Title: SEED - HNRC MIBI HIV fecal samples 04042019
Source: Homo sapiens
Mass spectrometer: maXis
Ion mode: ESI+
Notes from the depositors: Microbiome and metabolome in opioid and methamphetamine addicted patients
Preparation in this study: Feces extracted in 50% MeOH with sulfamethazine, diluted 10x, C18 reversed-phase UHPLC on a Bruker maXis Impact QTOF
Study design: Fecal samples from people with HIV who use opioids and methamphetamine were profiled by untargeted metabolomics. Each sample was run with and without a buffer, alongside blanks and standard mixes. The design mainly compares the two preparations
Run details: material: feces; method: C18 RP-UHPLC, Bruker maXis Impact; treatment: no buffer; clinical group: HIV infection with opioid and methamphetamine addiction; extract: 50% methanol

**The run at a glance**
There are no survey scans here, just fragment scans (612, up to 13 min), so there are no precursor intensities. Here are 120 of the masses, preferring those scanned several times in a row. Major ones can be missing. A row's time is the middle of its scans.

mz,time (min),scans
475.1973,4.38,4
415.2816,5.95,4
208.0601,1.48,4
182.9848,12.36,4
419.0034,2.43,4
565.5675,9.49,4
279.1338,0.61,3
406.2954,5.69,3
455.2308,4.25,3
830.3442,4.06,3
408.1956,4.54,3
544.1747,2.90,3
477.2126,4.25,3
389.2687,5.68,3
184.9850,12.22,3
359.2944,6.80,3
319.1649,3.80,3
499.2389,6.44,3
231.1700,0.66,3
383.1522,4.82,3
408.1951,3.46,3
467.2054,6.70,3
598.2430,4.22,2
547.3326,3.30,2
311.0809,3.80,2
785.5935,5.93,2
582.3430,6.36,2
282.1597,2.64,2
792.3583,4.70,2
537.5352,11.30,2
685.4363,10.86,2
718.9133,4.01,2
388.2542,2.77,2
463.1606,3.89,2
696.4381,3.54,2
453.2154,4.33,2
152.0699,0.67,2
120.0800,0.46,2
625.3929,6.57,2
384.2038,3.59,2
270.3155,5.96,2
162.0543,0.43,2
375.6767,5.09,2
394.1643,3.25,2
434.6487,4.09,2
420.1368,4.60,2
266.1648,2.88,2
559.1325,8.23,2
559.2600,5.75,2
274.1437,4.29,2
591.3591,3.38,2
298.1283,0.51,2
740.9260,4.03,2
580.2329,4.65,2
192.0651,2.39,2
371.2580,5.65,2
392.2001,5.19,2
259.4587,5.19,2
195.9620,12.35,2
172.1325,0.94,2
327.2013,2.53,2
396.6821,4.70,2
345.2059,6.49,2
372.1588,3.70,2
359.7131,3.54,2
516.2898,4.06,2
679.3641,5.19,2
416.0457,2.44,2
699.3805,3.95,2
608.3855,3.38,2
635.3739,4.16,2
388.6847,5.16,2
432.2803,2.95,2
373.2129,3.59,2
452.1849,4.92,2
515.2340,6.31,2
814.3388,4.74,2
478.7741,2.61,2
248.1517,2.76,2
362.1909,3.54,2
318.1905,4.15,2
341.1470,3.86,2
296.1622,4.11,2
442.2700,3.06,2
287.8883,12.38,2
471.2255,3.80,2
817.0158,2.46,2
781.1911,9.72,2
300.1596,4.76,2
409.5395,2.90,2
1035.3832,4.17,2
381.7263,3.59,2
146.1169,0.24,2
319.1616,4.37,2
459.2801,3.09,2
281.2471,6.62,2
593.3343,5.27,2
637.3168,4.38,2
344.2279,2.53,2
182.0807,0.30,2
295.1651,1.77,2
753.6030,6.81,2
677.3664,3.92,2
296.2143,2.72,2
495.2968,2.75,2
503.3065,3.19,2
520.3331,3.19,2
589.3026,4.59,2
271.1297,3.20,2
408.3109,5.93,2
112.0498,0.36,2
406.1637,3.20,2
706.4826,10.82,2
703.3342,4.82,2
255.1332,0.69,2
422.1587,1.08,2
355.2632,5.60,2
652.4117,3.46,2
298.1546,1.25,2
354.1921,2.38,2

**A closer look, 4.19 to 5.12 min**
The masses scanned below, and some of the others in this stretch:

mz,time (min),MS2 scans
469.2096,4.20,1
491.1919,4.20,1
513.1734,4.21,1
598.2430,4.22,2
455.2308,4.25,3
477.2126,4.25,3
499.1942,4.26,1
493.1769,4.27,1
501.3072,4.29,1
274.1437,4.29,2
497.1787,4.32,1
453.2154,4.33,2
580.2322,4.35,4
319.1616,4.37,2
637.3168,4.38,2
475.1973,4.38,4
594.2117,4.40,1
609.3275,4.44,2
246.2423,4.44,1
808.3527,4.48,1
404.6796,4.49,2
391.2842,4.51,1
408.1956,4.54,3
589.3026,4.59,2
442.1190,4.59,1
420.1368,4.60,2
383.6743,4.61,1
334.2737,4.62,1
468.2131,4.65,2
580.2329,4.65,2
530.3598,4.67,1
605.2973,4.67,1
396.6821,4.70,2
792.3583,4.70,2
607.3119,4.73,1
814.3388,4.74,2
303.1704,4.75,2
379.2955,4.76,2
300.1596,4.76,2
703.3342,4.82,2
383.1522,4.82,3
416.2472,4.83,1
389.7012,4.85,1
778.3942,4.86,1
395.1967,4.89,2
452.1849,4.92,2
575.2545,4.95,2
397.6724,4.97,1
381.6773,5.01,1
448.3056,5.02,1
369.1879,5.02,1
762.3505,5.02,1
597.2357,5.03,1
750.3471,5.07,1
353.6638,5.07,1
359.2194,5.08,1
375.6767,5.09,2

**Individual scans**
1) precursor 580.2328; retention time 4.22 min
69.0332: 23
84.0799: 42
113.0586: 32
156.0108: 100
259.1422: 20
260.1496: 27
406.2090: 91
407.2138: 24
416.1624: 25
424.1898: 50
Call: Ion formula probably C27H38N3O9S+. Confidence 0.55.
Assigned peaks: 69.0332: C4H5O+ | 84.0799: C5H10N+ | 113.0586: C6H9O2+ | 156.0108: C6H6NO2S+ | 259.1422: C15H19N2O2+ | 260.1496: C15H20N2O2+• | 406.2090: C24H28N3O3+
Structure candidates for C27H37N3O9S [M+H]+, most likely first: CC(C)(O)CN(CC(O)C(Cc1ccccc1)NC(=O)OC1COC2OCC(O)C12)S(=O)(=O)c1ccc(N)cc1 (in silico): 15% | none of these: 85%

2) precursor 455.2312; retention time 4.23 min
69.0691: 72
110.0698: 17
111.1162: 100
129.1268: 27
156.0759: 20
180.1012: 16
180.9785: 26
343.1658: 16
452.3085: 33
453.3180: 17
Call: Ion C20H39O9S+, likely [M+H]+ of C20H38O9S; structure open. Confidence 0.80. Class: Fatty Acyls. Another ion of the same compound would help confirm this.
Assigned peaks: 69.0691: C5H9+ | 111.1162: C8H15+ | 129.1268: C8H17O+ | 180.9785: C4H5O6S+

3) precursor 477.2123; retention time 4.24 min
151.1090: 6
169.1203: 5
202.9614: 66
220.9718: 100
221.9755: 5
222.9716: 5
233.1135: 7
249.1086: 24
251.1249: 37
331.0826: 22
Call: Appears at about the same time as scan 2, and together they fit one molecule, C20H38O9S, as [M+H]+ there and [M+Na]+ here. The ion is then C20H38NaO9S+.
Assigned peaks: 151.1090: C8H16NaO+ | 202.9614: C4H4NaO6S+ | 220.9718: C4H6NaO7S+ | 251.1249: C12H20NaO4+

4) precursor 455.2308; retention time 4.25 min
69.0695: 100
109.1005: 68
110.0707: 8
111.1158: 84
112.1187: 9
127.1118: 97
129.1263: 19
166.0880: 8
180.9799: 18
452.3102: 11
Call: Ion C20H39O9S+, likely [M+H]+ of C20H38O9S; structure open. Confidence 0.80. Class: Fatty Acyls. Another ion of the same compound would help confirm this.
Assigned peaks: 69.0695: C5H9+ | 109.1005: C8H13+ | 111.1158: C8H15+ | 127.1118: C8H15O+ | 129.1263: C8H17O+ | 180.9799: C4H5O6S+

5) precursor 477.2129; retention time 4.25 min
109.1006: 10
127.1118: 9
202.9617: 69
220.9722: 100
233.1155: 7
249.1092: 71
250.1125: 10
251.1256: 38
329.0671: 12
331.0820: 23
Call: Appears at about the same time as scan 2, and the two masses fit one molecule, C20H38O9S, as [M+H]+ there and [M+Na]+ here. That would make the ion C20H38NaO9S+.
Assigned peaks: 109.1006: C8H13+ | 127.1118: C8H15O+ | 202.9617: C4H4NaO6S+ | 220.9722: C4H6NaO7S+ | 233.1155: C14H17O3+ | 331.0820: C12H20NaO7S+ (C8H18O2 lost)

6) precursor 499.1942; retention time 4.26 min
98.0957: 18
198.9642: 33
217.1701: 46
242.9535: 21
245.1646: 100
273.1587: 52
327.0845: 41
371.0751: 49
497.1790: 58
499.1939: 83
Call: Appears at about the same time as scan 2, and the two masses fit one molecule, C20H38O9S, as [M+H]+ there and [M+2Na-H]+ here. Without that clue: Small ions: 98.0957 C6H12N+.

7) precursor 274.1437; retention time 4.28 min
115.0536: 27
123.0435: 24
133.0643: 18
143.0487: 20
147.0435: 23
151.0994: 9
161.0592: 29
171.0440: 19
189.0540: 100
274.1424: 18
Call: Ion formula C16H20NO3+; adduct and structure open. Confidence 1.00.
Assigned peaks: 115.0536: C9H7+ (C7H13NO3 lost) | 123.0435: C7H7O2+ (C9H13NO lost) | 133.0643: C9H9O+ (C7H11NO2 lost) | 143.0487: C10H7O+ (C6H13NO2 lost) | 147.0435: C9H7O2+ (C7H13NO lost) | 161.0592: C10H9O2+ (C6H11NO lost) | 171.0440: C11H7O2+ (C5H13NO lost) | 189.0540: C11H9O3+ (C5H11N lost) | 274.1424: C16H20NO3+ (precursor)

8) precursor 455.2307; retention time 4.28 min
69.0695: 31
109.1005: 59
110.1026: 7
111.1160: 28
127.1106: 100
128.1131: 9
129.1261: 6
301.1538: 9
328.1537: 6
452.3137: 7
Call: Ion C20H39O9S+, likely [M+H]+ of C20H38O9S; structure open. Confidence 0.79. Class: Fatty Acyls. Another ion of the same compound would help confirm this.
Assigned peaks: 69.0695: C5H9+ | 109.1005: C8H13+ | 111.1160: C8H15+ | 127.1106: C8H15O+ | 129.1261: C8H17O+

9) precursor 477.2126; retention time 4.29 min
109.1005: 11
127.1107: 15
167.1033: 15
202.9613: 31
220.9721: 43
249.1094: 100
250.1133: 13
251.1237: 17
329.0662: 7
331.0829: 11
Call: Elutes with scan 2, and the two masses fit one molecule, C20H38O9S, as [M+H]+ there and [M+Na]+ here. The ion is then C20H38NaO9S+.
Assigned peaks: 109.1005: C8H13+ | 127.1107: C8H15O+ | 167.1033: C8H16NaO2+ | 202.9613: C4H4NaO6S+ | 220.9721: C4H6NaO7S+ | 251.1237: C12H20NaO4+

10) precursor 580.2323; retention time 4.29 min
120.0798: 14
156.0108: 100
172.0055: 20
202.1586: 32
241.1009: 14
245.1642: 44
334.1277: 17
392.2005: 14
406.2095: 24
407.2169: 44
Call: Small ions: 120.0798 C8H10N+.

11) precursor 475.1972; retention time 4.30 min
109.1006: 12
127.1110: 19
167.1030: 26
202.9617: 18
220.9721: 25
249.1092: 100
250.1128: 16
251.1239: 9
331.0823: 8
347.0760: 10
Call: Ion formula probably C20H36NaO9S+. Confidence 0.76.
Assigned peaks: 109.1006: C8H13+ | 127.1110: C8H15O+ | 167.1030: C8H16NaO2+ | 202.9617: C4H4NaO6S+ | 220.9721: C4H6NaO7S+ | 249.1092: C12H18NaO4+ | 251.1239: C12H20NaO4+ | 331.0823: C12H20NaO7S+ (C8H16O2 lost) | 347.0760: C12H20NaO8S+ (C8H16O lost)

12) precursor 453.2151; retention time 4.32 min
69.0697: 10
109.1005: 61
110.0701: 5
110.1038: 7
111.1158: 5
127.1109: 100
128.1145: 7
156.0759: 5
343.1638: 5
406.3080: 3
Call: Ion formula probably C20H37O9S+. Another ion of the same compound would help confirm this. Confidence 0.75.
Assigned peaks: 69.0697: C5H9+ | 109.1005: C8H13+ | 111.1158: C8H15+ | 127.1109: C8H15O+

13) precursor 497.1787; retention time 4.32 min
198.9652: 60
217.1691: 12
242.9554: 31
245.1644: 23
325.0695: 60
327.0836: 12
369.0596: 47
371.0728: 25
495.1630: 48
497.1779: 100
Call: No annotation.

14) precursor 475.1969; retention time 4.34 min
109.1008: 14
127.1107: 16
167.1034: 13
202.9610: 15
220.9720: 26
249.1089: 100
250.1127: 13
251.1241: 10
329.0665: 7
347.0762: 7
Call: Ion formula probably C20H36NaO9S+. Confidence 0.76.
Assigned peaks: 109.1008: C8H13+ | 127.1107: C8H15O+ | 167.1034: C8H16NaO2+ | 202.9610: C4H4NaO6S+ | 220.9720: C4H6NaO7S+ | 249.1089: C12H18NaO4+ | 251.1241: C12H20NaO4+ | 329.0665: C12H18NaO7S+ (C8H18O2 lost) | 347.0762: C12H20NaO8S+ (C8H16O lost)

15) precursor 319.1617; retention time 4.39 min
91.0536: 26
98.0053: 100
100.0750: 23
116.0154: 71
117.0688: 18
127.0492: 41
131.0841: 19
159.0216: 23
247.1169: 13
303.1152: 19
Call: Small ions: 131.0841 C10H11+, 127.0492 C5H7N2O2+, 117.0688 C9H9+, 91.0536 C7H7+.

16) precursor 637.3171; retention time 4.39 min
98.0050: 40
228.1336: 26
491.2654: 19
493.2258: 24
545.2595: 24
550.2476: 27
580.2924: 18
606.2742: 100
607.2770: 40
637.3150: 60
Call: Likely CNC(=O)NC(CCN1CCOCC1)C(=O)NC(CCC(Cc1ccccc1)NC(=O)OCc1cncs1)Cc1ccccc1 (C33H44N6O5S, [M+H]+). Confidence 0.79. Class: Carboxylic acids and derivatives.
Assigned peaks: 98.0050: C4H4NS+ (*Cc1cncs1) | 228.1336: C10H18N3O3+ (*C(=O)C(CCN1CCOCC1)NC(=O)NC) | 545.2595: C30H35N5O5+• | 550.2476: C29H36N5O4S+ (C4H9NO lost) | 580.2924: C31H42N5O4S+ (C2H3NO lost) | 606.2742: C32H40N5O5S+ (CH5N lost) | 637.3150: C33H45N6O5S+ (precursor)
Structure candidates for C33H44N6O5S [M+H]+, most likely first: CNC(=O)NC(CCN1CCOCC1)C(=O)NC(CCC(Cc1ccccc1)NC(=O)OCc1cncs1)Cc1ccccc1: 79% | none of these: 21%

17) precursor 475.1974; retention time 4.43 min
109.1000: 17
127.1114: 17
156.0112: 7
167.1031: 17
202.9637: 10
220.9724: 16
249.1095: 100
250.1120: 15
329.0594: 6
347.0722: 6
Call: Ion formula probably C20H36NaO9S+. Confidence 0.76.
Assigned peaks: 109.1000: C8H13+ | 127.1114: C8H15O+ | 167.1031: C8H16NaO2+ | 220.9724: C4H6NaO7S+ | 249.1095: C12H18NaO4+

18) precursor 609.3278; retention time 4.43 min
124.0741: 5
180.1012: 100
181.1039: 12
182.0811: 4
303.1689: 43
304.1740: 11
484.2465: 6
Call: Ion C33H45N4O7+, likely [M+H]+ of C33H44N4O7; structure open. Confidence 0.87. Class: Tetrapyrroles and derivatives.
Assigned peaks: 180.1012: C10H14NO2+ | 303.1689: C17H23N2O3+ | 484.2465: C31H34NO4+

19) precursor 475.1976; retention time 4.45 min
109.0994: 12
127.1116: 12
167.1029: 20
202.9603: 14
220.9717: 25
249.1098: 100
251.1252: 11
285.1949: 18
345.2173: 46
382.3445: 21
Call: Ion formula probably C20H36NaO9S+. A better scan would help confirm this. Confidence 0.75.
Assigned peaks: 127.1116: C8H15O+ | 167.1029: C8H16NaO2+ | 202.9603: C4H4NaO6S+ | 220.9717: C4H6NaO7S+ | 251.1252: C12H20NaO4+

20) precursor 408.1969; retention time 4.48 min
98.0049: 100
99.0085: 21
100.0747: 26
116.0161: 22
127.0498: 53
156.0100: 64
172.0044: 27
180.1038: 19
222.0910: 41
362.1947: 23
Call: Tentatively CC(C)(O)CN(CC(O)C(N)Cc1ccccc1)S(=O)(=O)c1ccc(N)cc1 (C20H29N3O4S, [M+H]+). Confidence 0.55. Class: Benzene and substituted derivatives. A better scan would help confirm this.
Assigned peaks: 98.0049: C4H4NS+ | 100.0747: C5H10NO+ | 116.0161: C4H6NOS+ | 127.0498: C5H7N2O2+ | 156.0100: C6H6NO2S+ | 180.1038: C7H18NO2S+
Structure candidates for C20H29N3O4S [M+H]+, most likely first: CC(C)(O)CN(CC(O)C(N)Cc1ccccc1)S(=O)(=O)c1ccc(N)cc1: 55% | none of these: 45%

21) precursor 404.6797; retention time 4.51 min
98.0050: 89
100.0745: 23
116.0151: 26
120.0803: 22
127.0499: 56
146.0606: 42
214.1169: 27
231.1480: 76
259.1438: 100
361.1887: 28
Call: Small ions: 127.0499 C5H7N2O2+, 120.0803 C8H10N+.

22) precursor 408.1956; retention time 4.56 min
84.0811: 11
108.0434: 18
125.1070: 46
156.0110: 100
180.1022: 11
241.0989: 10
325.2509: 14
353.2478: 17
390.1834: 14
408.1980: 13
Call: Ion formula probably C20H30N3O4S+. Confidence 0.52.
Assigned peaks: 84.0811: C5H10N+ | 108.0434: C6H6NO+ | 125.1070: C7H13N2+ | 156.0110: C6H6NO2S+ | 390.1834: C20H28N3O3S+ (H2O lost) | 408.1980: C20H30N3O4S+ (precursor)

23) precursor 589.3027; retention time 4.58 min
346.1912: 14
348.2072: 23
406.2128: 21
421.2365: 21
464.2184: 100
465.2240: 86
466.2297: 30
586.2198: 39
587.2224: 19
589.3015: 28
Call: Ion C33H41N4O6+, likely [M+H]+ of C33H40N4O6; structure open. Confidence 0.86. Class: Tetrapyrroles and derivatives.
Assigned peaks: 465.2240: C28H33O6+ (C5H8N4 lost) | 589.3015: C33H41N4O6+ (precursor)
Structure candidates for C33H40N4O6 [M+H]+, most likely first: CC=C1C(=CC2=NC(=Cc3[nH]c(CC4NC(=O)C(CC)=C4C)c(C)c3CCC(=O)O)C(CCC(=O)O)=C2C)NC(=O)C1C (in silico): 13% | none of these: 87%

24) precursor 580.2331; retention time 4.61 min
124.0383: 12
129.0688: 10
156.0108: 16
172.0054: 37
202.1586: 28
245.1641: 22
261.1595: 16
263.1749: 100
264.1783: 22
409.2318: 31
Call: Ion formula probably C27H38N3O9S+. Confidence 0.58.
Assigned peaks: 124.0383: C6H6NO2+ | 129.0688: C10H9+ | 156.0108: C6H6NO2S+ | 172.0054: C6H6NO3S+ | 202.1586: C14H20N+ | 245.1641: C15H21N2O+ | 261.1595: C15H21N2O2+ | 263.1749: C15H23N2O2+ | 409.2318: C21H33N2O6+ (C6H5NO3S lost)

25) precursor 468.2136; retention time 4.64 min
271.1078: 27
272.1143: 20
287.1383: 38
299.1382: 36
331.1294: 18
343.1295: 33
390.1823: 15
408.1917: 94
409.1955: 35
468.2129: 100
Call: Ion C25H30N3O6+, likely [M+H]+ of C25H29N3O6; structure open. Confidence 0.97. Class: Tetrapyrroles and derivatives.
Assigned peaks: 271.1078: C15H15N2O3+ (C10H15NO3 lost) | 272.1143: C15H16N2O3+• | 287.1383: C16H19N2O3+ (C9H11NO3 lost) | 299.1382: C17H19N2O3+ (C8H11NO3 lost) | 331.1294: C20H17N3O2+• | 343.1295: C23H19O3+ | 468.2129: C25H30N3O6+ (precursor)
Structure candidates for C25H29N3O6 [M+H]+, most likely first: CCC1=C(C)C(=Cc2[nH]c(C=C3NC(=O)C(C)=C3CCC(=O)O)c(CCC(=O)O)c2C)NC1=O (in silico): 10% | CCC1=C(C)C(=O)NC1=Cc1[nH]c(C=C2NC(=O)C(C)=C2CCC(=O)O)c(CCC(=O)O)c1C (in silico): 3% | none of these: 87%

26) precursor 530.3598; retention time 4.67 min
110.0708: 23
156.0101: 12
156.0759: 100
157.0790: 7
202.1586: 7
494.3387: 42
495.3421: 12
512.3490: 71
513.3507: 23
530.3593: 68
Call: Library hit: His-DCA; C30H47N3O5; [M+H]+; c1[nH]cnc1CC(NC(=O)CCC(C)C1CCC2C3CCC4CC(O)CCC4(C)C3CC(O)C12C)C(=O)O. Alternative with the same formula: His-CDCA (CC(CCC(=O)NC(Cc1c[nH]cn1)C(=O)O)C1CCC2C3C(O)CC4CC(O)CCC4(C)C3CCC12C).
Assigned peaks: 110.0708: C5H8N3+ | 156.0759: C6H10N3O2+ | 530.3593: C30H48N3O5+ (precursor)

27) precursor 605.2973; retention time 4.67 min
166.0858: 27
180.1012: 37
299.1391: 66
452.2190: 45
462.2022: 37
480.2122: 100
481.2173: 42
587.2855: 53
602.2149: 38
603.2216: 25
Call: Ion C33H41N4O7+, likely [M+H]+ of C33H40N4O7; structure open. Confidence 0.95. Class: Tetrapyrroles and derivatives.
Assigned peaks: 166.0858: C9H12NO2+ | 180.1012: C10H14NO2+ | 299.1391: C17H19N2O3+ | 452.2190: C30H30NO3+ (C3H11N3O4 lost) | 587.2855: C33H39N4O6+ (H2O lost)

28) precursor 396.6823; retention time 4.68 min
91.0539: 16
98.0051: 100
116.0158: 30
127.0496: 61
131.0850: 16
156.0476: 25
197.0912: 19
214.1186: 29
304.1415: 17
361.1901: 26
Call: Small ions: 131.0850 C10H11+, 127.0496 C5H7N2O2+, 91.0539 C7H7+.

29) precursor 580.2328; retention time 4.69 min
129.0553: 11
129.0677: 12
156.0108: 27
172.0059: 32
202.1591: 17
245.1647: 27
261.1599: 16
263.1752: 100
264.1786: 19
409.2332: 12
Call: Ion formula probably C27H38N3O9S+. Confidence 0.58.
Assigned peaks: 156.0108: C6H6NO2S+ | 172.0059: C6H6NO3S+ | 202.1591: C14H20N+ | 245.1647: C15H21N2O+ | 261.1599: C15H21N2O2+ | 263.1752: C15H23N2O2+

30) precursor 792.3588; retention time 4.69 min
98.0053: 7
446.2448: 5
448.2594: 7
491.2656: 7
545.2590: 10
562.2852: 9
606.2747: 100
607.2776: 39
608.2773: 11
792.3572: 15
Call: Tentatively CN(Cc1csc(C(C)(C)O)n1)C(=O)NC(CCN1CCOCC1)C(=O)NC(CCC(Cc1ccccc1)NC(=O)OCc1cncs1)Cc1ccccc1 (C40H53N7O6S2, [M+H]+). Confidence 0.60. Class: Carboxylic acids and derivatives.
Assigned peaks: 98.0053: C4H4NS+ | 792.3572: C40H54N7O6S2+ (precursor)
Structure candidates for C40H53N7O6S2 [M+H]+, most likely first: CN(Cc1csc(C(C)(C)O)n1)C(=O)NC(CCN1CCOCC1)C(=O)NC(CCC(Cc1ccccc1)NC(=O)OCc1cncs1)Cc1ccccc1: 60% | CC(CO)c1nc(CN(C)C(=O)NC(CCN2CCOCC2)C(=O)NC(CCC(Cc2ccccc2)NC(=O)OCc2cncs2)Cc2ccccc2)cs1 (in silico): 4% | none of these: 36%

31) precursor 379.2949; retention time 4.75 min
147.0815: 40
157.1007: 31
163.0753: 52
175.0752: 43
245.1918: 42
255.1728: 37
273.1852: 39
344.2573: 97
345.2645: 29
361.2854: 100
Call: Ion formula probably C22H39N2O3+.

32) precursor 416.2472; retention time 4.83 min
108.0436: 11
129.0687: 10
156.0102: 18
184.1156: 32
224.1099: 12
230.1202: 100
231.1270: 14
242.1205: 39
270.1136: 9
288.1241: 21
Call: Small ions: 129.0687 C10H9+. Formula candidates: C21H38NO5S+ 0.15.

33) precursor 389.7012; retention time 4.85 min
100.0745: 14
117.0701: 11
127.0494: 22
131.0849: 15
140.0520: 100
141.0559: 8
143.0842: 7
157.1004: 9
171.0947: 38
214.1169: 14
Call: Small ions: 157.1004 C12H13+, 143.0842 C11H11+, 131.0849 C10H11+, 127.0494 C5H7N2O2+, 117.0701 C9H9+.

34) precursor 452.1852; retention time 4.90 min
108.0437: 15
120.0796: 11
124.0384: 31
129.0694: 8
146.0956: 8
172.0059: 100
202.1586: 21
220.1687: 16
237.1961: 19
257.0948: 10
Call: Ion formula probably C21H30N3O6S+. Confidence 0.67. Class: Benzene and substituted derivatives.
Assigned peaks: 108.0437: C6H6NO+ | 120.0796: C8H10N+ | 124.0384: C6H6NO2+ | 129.0694: C10H9+ | 146.0956: C10H12N+ | 172.0059: C6H6NO3S+ | 202.1586: C14H20N+ | 220.1687: C14H22NO+ | 237.1961: C14H25N2O+

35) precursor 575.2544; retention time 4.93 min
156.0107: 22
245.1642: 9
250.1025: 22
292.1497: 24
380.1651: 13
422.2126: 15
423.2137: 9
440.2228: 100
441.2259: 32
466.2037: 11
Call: Formula C33H35FN2O6, ion [M+H]+. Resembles para-Hydroxyatorvastatin (CC(C)c1c(C(=O)Nc2ccc(O)cc2)c(-c2ccccc2)c(-c2ccc(F)cc2)n1CCC(O)CC(O)CC(=O)O) but not peak for peak; possibly an isomer. The isomer ortho-Hydroxyatorvastatin (CC(C)c1c(C(=O)Nc2ccccc2O)c(-c2ccccc2)c(-c2ccc(F)cc2)n1CCC(O)CC(O)CC(=O)O) fits about as well.
Assigned peaks: 250.1025: C17H13FN+ | 292.1497: C20H19FN+ | 422.2126: C26H29FNO3+ (C7H7NO3 lost) | 466.2037: C30H27FN2O2+•

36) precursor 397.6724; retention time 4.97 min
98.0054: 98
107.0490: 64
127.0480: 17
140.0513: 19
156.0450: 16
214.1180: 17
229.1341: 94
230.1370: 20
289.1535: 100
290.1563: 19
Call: Small ions: 107.0490 C7H7O+.

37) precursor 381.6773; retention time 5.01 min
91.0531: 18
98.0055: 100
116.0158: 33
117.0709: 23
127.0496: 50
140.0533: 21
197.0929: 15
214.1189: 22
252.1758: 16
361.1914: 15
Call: Small ions: 127.0496 C5H7N2O2+, 91.0531 C7H7+.

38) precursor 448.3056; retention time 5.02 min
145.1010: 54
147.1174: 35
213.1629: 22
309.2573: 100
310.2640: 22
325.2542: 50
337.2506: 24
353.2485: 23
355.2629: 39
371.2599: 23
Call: Ion formula probably C26H42NO5+. Confidence 0.76.
Assigned peaks: 145.1010: C11H13+ | 213.1629: C16H21+ | 309.2573: C23H33+ (C3H9NO5 lost) | 310.2640: C23H34+• | 337.2506: C24H33O+ | 355.2629: C24H35O2+ (C2H7NO3 lost)

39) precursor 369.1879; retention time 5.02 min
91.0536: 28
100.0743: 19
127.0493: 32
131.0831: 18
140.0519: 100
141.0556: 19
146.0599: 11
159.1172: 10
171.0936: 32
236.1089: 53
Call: Small ions: 127.0493 C5H7N2O2+, 91.0536 C7H7+.

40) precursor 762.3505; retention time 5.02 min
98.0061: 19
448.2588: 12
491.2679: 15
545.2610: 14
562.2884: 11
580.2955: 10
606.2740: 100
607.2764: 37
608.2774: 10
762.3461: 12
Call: Ion C39H52N7O5S2+, likely [M+H]+ of C39H51N7O5S2; structure open. Confidence 0.98. Class: Carboxylic acids and derivatives.
Assigned peaks: 98.0061: C4H4NS+ | 762.3461: C39H52N7O5S2+ (precursor)
Structure candidates for C39H51N7O5S2 [M+H]+, most likely first: CC(C)c1nc(CNC(=O)NC(CCN2CCOCC2)C(=O)NC(CCC(Cc2ccccc2)NC(=O)OCc2cncs2)Cc2ccccc2)cs1 (in silico): 12% | CCc1nc(CN(C)C(=O)NC(CCN2CCOCC2)C(=O)NC(CCC(Cc2ccccc2)NC(=O)OCc2cncs2)Cc2ccccc2)cs1 (in silico): 7% | none of these: 81%

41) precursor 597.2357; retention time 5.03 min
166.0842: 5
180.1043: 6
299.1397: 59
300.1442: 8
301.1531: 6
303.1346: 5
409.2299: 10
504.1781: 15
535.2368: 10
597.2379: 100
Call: Elutes with scan 35, and the two masses fit one molecule, C33H35FN2O6, as [M+H]+ there and [M+Na]+ here. That would make the ion C33H35FN2NaO6+.
Assigned peaks: 535.2368: C32H33FN2NaO3+ (CH2O3 lost) | 597.2379: C33H35FN2NaO6+ (precursor)

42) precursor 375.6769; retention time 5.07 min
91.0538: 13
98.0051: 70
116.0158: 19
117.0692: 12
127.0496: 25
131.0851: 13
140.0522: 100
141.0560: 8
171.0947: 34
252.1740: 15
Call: Small ions: 131.0851 C10H11+, 127.0496 C5H7N2O2+, 117.0692 C9H9+, 91.0538 C7H7+.

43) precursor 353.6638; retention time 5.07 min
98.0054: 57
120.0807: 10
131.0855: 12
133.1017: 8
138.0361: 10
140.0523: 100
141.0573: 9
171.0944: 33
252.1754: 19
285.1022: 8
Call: Small ions: 131.0855 C10H11+, 120.0807 C8H10N+.

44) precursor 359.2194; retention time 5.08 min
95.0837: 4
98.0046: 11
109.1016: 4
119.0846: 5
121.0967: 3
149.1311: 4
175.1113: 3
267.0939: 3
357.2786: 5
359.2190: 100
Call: Ion formula probably C20H32NaO4+.

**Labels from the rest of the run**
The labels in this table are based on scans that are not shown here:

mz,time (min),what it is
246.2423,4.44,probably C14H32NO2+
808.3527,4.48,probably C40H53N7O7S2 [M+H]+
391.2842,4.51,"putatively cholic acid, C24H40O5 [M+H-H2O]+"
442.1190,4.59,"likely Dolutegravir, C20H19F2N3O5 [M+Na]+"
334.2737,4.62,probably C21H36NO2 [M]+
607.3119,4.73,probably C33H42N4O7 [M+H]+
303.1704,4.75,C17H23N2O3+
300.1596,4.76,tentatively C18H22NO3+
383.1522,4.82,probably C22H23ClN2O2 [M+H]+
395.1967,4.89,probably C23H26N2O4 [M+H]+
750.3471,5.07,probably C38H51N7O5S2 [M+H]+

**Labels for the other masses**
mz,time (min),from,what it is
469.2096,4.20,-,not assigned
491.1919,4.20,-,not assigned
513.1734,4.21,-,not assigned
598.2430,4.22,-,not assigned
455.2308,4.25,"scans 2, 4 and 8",probably C20H38O9S [M+H]+
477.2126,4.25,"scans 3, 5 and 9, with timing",probably [M+Na]+ of the molecule that gives 455.2308 (C20H38O9S)
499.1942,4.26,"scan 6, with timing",probably [M+2Na-H]+ of the molecule that gives 455.2308 (C20H38O9S)
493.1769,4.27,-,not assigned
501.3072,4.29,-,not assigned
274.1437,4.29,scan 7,C16H20NO3+
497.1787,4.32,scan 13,not assigned
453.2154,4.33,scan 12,tentatively C20H37O9S+
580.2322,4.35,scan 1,tentatively C27H38N3O9S+
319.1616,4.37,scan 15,not assigned
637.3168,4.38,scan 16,"likely CNC(=O)NC(CCN1CCOCC1)C(=O)NC(CCC(Cc1ccccc1)NC(=O)OCc1cncs1)Cc1ccccc1, C33H44N6O5S [M+H]+"
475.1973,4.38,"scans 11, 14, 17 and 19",tentatively C20H36NaO9S+
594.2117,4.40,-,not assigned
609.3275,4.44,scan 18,probably C33H44N4O7 [M+H]+
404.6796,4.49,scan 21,not assigned
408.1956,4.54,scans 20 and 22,"tentatively CC(C)(O)CN(CC(O)C(N)Cc1ccccc1)S(=O)(=O)c1ccc(N)cc1, C20H29N3O4S [M+H]+"
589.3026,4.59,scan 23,probably C33H40N4O6 [M+H]+
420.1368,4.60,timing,probably [M+H]+ of the molecule that gives 442.1190 (likely Dolutegravir)
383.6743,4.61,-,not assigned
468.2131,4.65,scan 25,probably C25H29N3O6 [M+H]+
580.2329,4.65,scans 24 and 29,tentatively C27H38N3O9S+
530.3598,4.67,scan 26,"putatively His-DCA or an isomer, C30H47N3O5 [M+H]+"
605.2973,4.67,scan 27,probably C33H40N4O7 [M+H]+
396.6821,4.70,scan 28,not assigned
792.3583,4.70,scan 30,"tentatively CN(Cc1csc(C(C)(C)O)n1)C(=O)NC(CCN1CCOCC1)C(=O)NC(CCC(Cc1ccccc1)NC(=O)OCc1cncs1)Cc1ccccc1, C40H53N7O6S2 [M+H]+"
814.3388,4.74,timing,probably [M+Na]+ of the molecule that gives 792.3583 (C40H53N7O6S2)
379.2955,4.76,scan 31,tentatively C22H39N2O3+
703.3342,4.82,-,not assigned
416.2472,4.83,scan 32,not assigned
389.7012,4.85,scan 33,not assigned
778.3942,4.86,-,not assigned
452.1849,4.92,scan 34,tentatively C21H30N3O6S+
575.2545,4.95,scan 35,"tentatively para-Hydroxyatorvastatin or an isomer, C33H35FN2O6 [M+H]+"
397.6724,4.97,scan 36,not assigned
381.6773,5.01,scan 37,not assigned
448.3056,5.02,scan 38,tentatively C26H42NO5+
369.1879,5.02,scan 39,not assigned
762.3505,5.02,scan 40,probably C39H51N7O5S2 [M+H]+
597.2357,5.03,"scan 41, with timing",probably [M+Na]+ of the molecule that gives 575.2545 (tentatively para-Hydroxyatorvastatin or an isomer)
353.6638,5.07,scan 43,not assigned
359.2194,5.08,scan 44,tentatively C20H32NaO4+
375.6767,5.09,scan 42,not assigned

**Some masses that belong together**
- At 4.25 min, 3 masses probably come from one molecule, C20H38O9S: 455.2308 [M+H]+, 477.2126 [M+Na]+ and 499.1942 [M+2Na-H]+.
- At 4.59 min, 2 masses probably come from one molecule, likely Dolutegravir (C20H19F2N3O5): 442.1190 [M+Na]+ and 420.1368 [M+H]+.
- At 4.70 min, 2 masses probably come from one molecule, tentatively CN(Cc1csc(C(C)(C)O)n1)C(=O)NC(CCN1CCOCC1)C(=O)NC(CCC(Cc1ccccc1)NC(=O)OCc1cncs1)Cc1ccccc1 (C40H53N7O6S2): 792.3583 [M+H]+ and 814.3388 [M+Na]+.
- At 4.95 min, 2 masses probably come from one molecule, tentatively para-Hydroxyatorvastatin or an isomer (C33H35FN2O6): 575.2545 [M+H]+ and 597.2357 [M+Na]+.